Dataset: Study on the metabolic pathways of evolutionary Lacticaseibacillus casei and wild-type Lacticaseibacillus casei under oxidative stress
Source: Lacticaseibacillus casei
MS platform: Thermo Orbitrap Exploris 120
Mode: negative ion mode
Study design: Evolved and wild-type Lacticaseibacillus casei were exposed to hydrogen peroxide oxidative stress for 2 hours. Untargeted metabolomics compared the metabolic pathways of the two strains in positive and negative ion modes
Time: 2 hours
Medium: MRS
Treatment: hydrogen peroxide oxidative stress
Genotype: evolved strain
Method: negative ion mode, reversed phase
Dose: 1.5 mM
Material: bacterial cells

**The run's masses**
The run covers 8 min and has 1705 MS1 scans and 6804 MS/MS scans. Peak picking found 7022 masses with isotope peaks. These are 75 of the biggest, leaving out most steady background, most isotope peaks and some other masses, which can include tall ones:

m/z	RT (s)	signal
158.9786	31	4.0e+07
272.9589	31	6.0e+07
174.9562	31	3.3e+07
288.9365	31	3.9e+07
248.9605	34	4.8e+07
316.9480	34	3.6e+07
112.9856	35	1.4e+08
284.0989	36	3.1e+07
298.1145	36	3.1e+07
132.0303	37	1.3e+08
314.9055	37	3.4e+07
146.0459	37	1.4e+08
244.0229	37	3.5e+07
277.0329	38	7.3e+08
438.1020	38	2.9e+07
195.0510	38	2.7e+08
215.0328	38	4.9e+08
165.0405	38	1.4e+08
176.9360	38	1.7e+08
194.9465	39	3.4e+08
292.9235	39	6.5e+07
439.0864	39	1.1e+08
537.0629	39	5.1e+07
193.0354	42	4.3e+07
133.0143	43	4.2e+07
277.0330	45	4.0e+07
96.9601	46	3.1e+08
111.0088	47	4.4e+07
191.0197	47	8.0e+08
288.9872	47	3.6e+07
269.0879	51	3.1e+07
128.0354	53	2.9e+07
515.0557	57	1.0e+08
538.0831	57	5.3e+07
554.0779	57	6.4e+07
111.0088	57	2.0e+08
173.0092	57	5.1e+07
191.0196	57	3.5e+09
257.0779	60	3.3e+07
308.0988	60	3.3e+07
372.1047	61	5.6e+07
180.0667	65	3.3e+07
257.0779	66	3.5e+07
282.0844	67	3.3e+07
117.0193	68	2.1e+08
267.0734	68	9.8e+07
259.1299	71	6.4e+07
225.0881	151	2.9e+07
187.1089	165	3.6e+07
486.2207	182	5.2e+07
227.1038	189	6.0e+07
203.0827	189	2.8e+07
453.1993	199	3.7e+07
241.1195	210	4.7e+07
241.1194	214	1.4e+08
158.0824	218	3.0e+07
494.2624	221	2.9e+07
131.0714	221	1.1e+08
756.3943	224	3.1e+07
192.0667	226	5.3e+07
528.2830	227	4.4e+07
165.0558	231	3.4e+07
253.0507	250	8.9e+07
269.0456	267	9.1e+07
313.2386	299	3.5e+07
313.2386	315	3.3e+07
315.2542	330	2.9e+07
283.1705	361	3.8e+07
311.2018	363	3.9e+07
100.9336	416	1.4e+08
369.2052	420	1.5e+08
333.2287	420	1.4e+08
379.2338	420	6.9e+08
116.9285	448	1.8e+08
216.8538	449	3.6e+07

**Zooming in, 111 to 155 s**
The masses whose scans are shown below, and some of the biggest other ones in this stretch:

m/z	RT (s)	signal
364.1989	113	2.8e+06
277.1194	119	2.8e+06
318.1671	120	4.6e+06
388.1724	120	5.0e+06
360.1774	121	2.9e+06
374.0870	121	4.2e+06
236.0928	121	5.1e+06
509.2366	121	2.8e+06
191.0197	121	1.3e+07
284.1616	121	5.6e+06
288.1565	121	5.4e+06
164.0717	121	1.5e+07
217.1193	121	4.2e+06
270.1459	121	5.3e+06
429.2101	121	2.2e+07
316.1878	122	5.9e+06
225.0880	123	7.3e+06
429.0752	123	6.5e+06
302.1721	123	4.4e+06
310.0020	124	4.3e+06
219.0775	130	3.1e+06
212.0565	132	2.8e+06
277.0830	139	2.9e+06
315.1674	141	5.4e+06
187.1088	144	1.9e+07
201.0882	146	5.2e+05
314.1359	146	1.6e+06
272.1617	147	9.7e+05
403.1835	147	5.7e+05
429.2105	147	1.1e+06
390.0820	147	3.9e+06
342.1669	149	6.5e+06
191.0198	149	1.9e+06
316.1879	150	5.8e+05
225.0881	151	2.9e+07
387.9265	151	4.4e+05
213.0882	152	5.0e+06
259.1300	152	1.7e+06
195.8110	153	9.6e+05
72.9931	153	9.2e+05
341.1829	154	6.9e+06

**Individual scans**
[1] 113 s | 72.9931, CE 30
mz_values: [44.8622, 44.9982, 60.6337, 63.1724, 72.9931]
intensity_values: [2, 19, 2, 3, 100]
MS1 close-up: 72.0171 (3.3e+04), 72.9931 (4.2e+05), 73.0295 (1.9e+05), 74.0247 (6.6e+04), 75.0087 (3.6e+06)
[M-H]- of C2H2O3; best candidate, uncertain: glyoxylate, O=CC(=O)O. This scan alone may not settle the call.
Candidates for C2H2O3 [M-H]-, with the chance of each: glyoxylate, O=CC(=O)O, p=58% | 2,4-dioxabicyclo[1.1.0]butan-1-ol, OC12OC1O2, p=5% | 3-hydroxyoxiran-2-one, O=C1OC1O, p=4% | other, p=33%
Annotated peaks: m/z 72.9931 C2HO3- (precursor) | m/z 44.9982 CHO2- (CO lost)

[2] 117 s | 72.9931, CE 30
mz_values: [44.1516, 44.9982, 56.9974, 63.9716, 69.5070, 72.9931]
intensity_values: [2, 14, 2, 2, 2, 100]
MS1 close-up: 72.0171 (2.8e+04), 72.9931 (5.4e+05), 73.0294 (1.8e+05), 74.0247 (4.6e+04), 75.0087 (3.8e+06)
Ion formula C2HO3-; adduct and structure open. This scan alone may not settle the call.
Candidates for C2H2O3 [M-H]-, with the chance of each: glyoxylate, O=CC(=O)O, p=14% | other, p=86%
Annotated peaks: m/z 72.9931 C2HO3- (precursor) | m/z 44.9982 CHO2- (CO lost)

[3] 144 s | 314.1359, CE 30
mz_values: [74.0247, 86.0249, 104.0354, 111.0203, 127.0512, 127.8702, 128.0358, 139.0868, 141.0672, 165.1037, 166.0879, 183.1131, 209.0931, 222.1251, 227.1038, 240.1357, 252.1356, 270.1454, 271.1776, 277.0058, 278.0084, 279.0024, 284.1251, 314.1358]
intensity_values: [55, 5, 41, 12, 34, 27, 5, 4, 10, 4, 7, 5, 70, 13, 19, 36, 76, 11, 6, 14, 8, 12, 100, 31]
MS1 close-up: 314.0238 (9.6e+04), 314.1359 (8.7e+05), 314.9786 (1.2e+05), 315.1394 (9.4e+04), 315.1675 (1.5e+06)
Ion formula C13H20N3O6-; adduct and structure open. Class: Polypeptides. Possibly formed in the source.
Annotated peaks: m/z 314.1358 C13H20N3O6- (precursor) | m/z 284.1251 C12H18N3O5- (CH2O lost) | m/z 270.1454 C12H20N3O4- (CO2 lost) | m/z 252.1356 C12H18N3O3- (CH2O3 lost) | m/z 240.1357 C11H18N3O3- (C2H2O3 lost) | m/z 227.1038 C10H15N2O4- (C3H5NO2 lost) | m/z 222.1251 C11H16N3O2- (C2H4O4 lost) | m/z 209.0931 C10H13N2O3- (C3H7NO3 lost) | m/z 183.1131 C9H15N2O2- (C4H5NO4 lost) | m/z 166.0879 C9H12NO2- (C4H8N2O4 lost) | m/z 165.1037 C9H13N2O- (C4H7NO5 lost) | m/z 141.0672 C6H9N2O2- (C7H11NO4 lost) | m/z 139.0868 C7H11N2O- (C6H9NO5 lost) | m/z 128.0358 C5H6NO3- (C8H14N2O3 lost) | m/z 127.0512 C5H7N2O2- (C8H13NO4 lost) | m/z 111.0203 C4H3N2O2- | m/z 104.0354 C3H6NO3- | m/z 86.0249 C3H4NO2- | m/z 74.0247 C2H4NO2-

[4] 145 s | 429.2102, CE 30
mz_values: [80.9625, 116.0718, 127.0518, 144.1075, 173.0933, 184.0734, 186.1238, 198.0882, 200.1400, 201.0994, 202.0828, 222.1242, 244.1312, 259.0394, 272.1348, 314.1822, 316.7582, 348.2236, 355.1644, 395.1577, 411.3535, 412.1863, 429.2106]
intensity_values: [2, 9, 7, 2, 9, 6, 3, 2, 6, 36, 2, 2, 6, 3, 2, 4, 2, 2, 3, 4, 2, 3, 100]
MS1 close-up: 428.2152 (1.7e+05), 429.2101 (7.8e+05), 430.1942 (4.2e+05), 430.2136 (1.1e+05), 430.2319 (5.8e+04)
Likely formula C17H30N6O7 ([M-H]-, ion C17H29N6O7-).
Annotated peaks: m/z 429.2106 C17H29N6O7- (precursor) | m/z 244.1312 C10H18N3O4- (C7H11N3O3 lost) | m/z 222.1242 C11H16N3O2- | m/z 202.0828 C7H12N3O4- | m/z 201.0994 C7H13N4O3- | m/z 200.1400 C9H18N3O2- | m/z 198.0882 C8H12N3O3- | m/z 184.0734 C7H10N3O3- | m/z 173.0933 C7H13N2O3- | m/z 127.0518 C5H7N2O2- | m/z 116.0718 C5H10NO2-

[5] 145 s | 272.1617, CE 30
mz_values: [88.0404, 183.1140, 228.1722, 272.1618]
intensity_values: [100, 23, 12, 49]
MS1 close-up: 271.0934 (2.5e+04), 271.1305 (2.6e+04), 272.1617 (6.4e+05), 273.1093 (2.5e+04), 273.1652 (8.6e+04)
Ion formula C12H22N3O4-; adduct and structure open.
Annotated peaks: m/z 272.1618 C12H22N3O4- (precursor) | m/z 228.1722 C11H22N3O2- (CO2 lost) | m/z 183.1140 C9H15N2O2- (C3H7NO2 lost) | m/z 88.0404 C3H6NO2- (C9H16N2O2 lost)

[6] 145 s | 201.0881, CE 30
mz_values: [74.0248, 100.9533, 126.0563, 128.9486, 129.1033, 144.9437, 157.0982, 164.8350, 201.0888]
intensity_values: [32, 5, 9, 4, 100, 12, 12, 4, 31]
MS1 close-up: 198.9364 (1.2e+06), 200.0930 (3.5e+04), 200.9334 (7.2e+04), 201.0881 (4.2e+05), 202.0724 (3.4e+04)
Likely formula C8H14N2O4 ([M-H]-, ion C8H13N2O4-). Class: Carboxylic acids and derivatives.
Candidates for C8H14N2O4 [M-H]-, with the chance of each: 2-[[(2S)-2-formamido-3-methylbutanoyl]amino]acetic acid, CC(C)C(NC=O)C(=O)NCC(=O)O, p=36% | other, p=64%
Annotated peaks: m/z 201.0888 C8H13N2O4- (precursor) | m/z 157.0982 C7H13N2O2- (CO2 lost) | m/z 129.1033 C6H13N2O- (C2O3 lost) | m/z 126.0563 C6H8NO2- (C2H5NO2 lost) | m/z 74.0248 C2H4NO2- (C6H9NO2 lost)

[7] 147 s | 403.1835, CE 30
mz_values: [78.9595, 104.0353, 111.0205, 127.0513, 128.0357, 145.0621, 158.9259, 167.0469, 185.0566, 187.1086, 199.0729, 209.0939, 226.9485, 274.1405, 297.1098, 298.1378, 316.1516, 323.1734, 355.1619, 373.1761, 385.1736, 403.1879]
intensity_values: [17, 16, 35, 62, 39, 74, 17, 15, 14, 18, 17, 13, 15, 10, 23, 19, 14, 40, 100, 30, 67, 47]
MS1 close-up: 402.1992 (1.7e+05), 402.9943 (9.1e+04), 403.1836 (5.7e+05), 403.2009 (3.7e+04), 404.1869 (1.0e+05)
Ion formula C16H27N4O8-; adduct and structure open.
Annotated peaks: m/z 403.1879 C16H27N4O8- (precursor) | m/z 385.1736 C16H25N4O7- (H2O lost) | m/z 355.1619 C15H23N4O6- (CH4O2 lost) | m/z 323.1734 C15H23N4O4- (CH4O4 lost) | m/z 316.1516 C13H22N3O6- (C3H5NO2 lost) | m/z 297.1098 C13H17N2O6- (C3H10N2O2 lost) | m/z 274.1405 C11H20N3O5- (C5H7NO3 lost) | m/z 209.0939 C10H13N2O3- (C6H14N2O5 lost) | m/z 199.0729 C8H11N2O4- | m/z 187.1086 C8H15N2O3- | m/z 185.0566 C7H9N2O4- | m/z 167.0469 C7H7N2O3- | m/z 145.0621 C5H9N2O3- | m/z 128.0357 C5H6NO3- | m/z 127.0513 C5H7N2O2- | m/z 111.0205 C4H3N2O2- | m/z 104.0353 C3H6NO3-

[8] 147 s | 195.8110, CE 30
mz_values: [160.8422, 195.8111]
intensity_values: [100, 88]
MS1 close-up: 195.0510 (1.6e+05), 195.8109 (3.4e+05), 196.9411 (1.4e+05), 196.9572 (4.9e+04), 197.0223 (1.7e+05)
Likely inorganic or metal-containing ion. This scan alone may not settle the call.

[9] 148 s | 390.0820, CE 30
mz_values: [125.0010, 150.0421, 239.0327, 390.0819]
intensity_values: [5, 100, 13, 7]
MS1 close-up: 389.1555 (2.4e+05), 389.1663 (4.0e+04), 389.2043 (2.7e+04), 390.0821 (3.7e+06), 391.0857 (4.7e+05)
Likely formula C12H18N5O8P ([M-H]-, ion C12H17N5O8P-). Class: Purine nucleotides.
Candidates for C12H18N5O8P [M-H]-, with the chance of each: CCOP(=O)(O)OC1C(CO)OC(n2cnc3c(=O)[nH]c(N)nc32)C1O, p=15% | other, p=85%
Annotated peaks: m/z 390.0819 C12H17N5O8P- (precursor) | m/z 239.0327 C7H12O7P- (C5H5N5O lost) | m/z 150.0421 C5H4N5O- | m/z 125.0010 C2H6O4P-

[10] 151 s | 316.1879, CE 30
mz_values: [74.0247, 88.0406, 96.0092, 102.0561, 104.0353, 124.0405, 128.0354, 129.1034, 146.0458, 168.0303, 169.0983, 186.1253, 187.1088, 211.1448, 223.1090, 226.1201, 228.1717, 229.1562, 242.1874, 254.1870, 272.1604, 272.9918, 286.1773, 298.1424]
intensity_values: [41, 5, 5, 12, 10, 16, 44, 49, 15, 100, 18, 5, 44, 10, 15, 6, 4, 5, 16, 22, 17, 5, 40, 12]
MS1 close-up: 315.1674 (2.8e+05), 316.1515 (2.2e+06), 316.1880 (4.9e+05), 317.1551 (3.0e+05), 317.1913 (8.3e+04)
Likely formula C14H27N3O5 ([M-H]-, ion C14H26N3O5-).
Annotated peaks: m/z 286.1773 C13H24N3O4- (CH2O lost) | m/z 254.1870 C13H24N3O2- (CH2O3 lost) | m/z 242.1874 C12H24N3O2- (C2H2O3 lost) | m/z 229.1562 C11H21N2O3- (C3H5NO2 lost) | m/z 228.1717 C11H22N3O2- (C3H4O3 lost) | m/z 226.1201 C10H16N3O3- (C4H10O2 lost) | m/z 223.1090 C11H15N2O3- | m/z 211.1448 C11H19N2O2- (C3H7NO3 lost) | m/z 187.1088 C8H15N2O3- (C6H11NO2 lost) | m/z 186.1253 C8H16N3O2- (C6H10O3 lost) | m/z 169.0983 C8H13N2O2- (C6H13NO3 lost) | m/z 168.0303 C7H6NO4- | m/z 146.0458 C5H8NO4- (C9H18N2O lost) | m/z 129.1034 C6H13N2O- (C8H13NO4 lost) | m/z 128.0354 C5H6NO3- (C9H20N2O2 lost) | m/z 124.0405 C6H6NO2- (C8H20N2O3 lost) | m/z 104.0353 C3H6NO3- | m/z 102.0561 C4H8NO2- | m/z 96.0092 C4H2NO2- | m/z 88.0406 C3H6NO2- | m/z 74.0247 C2H4NO2-

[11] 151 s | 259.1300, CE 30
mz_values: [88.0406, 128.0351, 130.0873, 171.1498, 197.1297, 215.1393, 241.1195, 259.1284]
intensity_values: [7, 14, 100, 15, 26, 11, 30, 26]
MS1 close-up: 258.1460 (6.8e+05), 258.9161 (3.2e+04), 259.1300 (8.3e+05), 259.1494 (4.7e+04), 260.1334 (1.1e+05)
Likely formula C11H20N2O5 ([M-H]-, ion C11H19N2O5-). Class: Carboxylic acids and derivatives.
Candidates for C11H20N2O5 [M-H]-, with the chance of each: Glu-Leu, CC(C)CC(NC(=O)C(N)CCC(=O)O)C(=O)O, p=22% | glutamylisoleucine, CCC(C)C(NC(=O)C(N)CCC(=O)O)C(=O)O, p=11% | other, p=67%
Annotated peaks: m/z 259.1284 C11H19N2O5- (precursor) | m/z 241.1195 C11H17N2O4- (H2O lost) | m/z 215.1393 C10H19N2O3- (CO2 lost) | m/z 197.1297 C10H17N2O2- (CH2O3 lost) | m/z 171.1498 C9H19N2O- (C2O4 lost) | m/z 130.0873 C6H12NO2- (C5H7NO3 lost) | m/z 128.0351 C5H6NO3- (C6H13NO2 lost) | m/z 88.0406 C3H6NO2- (C8H13NO3 lost)

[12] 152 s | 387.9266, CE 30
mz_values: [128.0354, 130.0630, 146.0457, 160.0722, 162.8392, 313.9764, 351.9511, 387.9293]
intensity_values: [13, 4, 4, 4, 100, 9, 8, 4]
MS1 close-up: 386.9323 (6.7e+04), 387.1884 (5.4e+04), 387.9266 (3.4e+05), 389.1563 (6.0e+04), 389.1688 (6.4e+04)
Likely inorganic or metal-containing ion.

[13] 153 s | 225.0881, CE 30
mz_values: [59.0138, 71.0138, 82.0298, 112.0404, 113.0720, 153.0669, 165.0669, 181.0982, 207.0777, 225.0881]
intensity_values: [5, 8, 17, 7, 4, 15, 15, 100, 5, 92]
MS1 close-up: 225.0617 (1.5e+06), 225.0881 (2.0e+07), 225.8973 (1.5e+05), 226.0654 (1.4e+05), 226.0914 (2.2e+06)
Ion formula C10H13N2O4-; adduct and structure open. Class: Carboxylic acids and derivatives.
Annotated peaks: m/z 225.0881 C10H13N2O4- (precursor) | m/z 207.0777 C10H11N2O3- (H2O lost) | m/z 181.0982 C9H13N2O2- (CO2 lost) | m/z 165.0669 C8H9N2O2- (C2H4O2 lost) | m/z 153.0669 C7H9N2O2- (C3H4O2 lost) | m/z 113.0720 C5H9N2O- (C5H4O3 lost) | m/z 112.0404 C5H6NO2- (C5H7NO2 lost) | m/z 82.0298 C4H4NO- (C6H9NO3 lost) | m/z 71.0138 C3H3O2- (C7H10N2O2 lost) | m/z 59.0138 C2H3O2- (C8H10N2O2 lost)

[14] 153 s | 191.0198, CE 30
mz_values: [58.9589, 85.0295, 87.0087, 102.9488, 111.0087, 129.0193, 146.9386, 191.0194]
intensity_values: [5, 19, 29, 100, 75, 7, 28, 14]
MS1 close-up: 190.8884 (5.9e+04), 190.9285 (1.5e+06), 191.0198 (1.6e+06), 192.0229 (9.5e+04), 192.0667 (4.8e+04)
Likely Citric acid, O=C(O)CC(O)(CC(=O)O)C(=O)O (C6H8O7, [M-H]-). The spectrum may be mixed.

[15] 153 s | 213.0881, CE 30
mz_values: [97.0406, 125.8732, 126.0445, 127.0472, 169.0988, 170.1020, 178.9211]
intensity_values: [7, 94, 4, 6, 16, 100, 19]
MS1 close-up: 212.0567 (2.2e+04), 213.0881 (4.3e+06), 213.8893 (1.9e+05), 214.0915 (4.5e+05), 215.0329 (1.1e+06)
Ion formula C9H13N2O4-; adduct and structure open. This scan alone may not settle the call. Some main peaks are unassigned, so the spectrum may be mixed.

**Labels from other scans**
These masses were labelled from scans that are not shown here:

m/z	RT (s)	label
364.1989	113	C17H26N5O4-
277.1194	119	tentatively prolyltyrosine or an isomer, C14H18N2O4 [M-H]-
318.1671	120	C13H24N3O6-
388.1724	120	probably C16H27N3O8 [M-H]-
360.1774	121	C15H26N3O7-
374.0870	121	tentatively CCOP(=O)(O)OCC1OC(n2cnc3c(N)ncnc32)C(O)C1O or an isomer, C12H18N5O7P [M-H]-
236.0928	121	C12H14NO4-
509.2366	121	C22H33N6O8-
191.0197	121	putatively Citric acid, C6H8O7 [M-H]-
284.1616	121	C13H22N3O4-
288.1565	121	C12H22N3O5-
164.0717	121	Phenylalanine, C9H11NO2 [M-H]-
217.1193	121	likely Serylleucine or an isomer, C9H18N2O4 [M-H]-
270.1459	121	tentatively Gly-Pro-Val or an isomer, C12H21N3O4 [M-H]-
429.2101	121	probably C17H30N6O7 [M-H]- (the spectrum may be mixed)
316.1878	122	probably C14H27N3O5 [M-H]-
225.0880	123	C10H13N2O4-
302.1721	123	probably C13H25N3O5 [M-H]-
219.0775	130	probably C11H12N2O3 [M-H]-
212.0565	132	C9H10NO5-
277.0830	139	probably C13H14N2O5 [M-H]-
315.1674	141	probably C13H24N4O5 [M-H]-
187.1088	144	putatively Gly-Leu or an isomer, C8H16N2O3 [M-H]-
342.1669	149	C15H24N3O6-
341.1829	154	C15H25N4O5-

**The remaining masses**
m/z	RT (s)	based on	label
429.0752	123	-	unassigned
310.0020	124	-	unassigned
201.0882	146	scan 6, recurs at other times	probably C8H14N2O4 [M-H]- (perhaps background, or a peak's tail)
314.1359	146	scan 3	C13H20N3O6-
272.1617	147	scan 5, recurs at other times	C12H22N3O4- (perhaps background, or a peak's tail)
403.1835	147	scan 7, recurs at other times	C16H27N4O8- (perhaps background, or a peak's tail)
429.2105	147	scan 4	probably C17H30N6O7 [M-H]-
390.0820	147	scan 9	probably C12H18N5O8P [M-H]-
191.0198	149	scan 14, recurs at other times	likely Citric acid, C6H8O7 [M-H]- (the spectrum may be mixed) (perhaps background, or a peak's tail)
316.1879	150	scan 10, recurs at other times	probably C14H27N3O5 [M-H]- (perhaps background, or a peak's tail)
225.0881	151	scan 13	C10H13N2O4-
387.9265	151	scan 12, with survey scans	probably an isotope peak of 385.9296
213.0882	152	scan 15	probably C9H13N2O4- (the spectrum may be mixed)
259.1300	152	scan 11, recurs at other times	probably C11H20N2O5 [M-H]- (perhaps background, or a peak's tail)
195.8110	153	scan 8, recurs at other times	probably an inorganic or metal-containing ion (perhaps background, or a peak's tail)
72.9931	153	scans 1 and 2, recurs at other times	tentatively glyoxylate, C2H2O3 [M-H]- (perhaps background, or a peak's tail)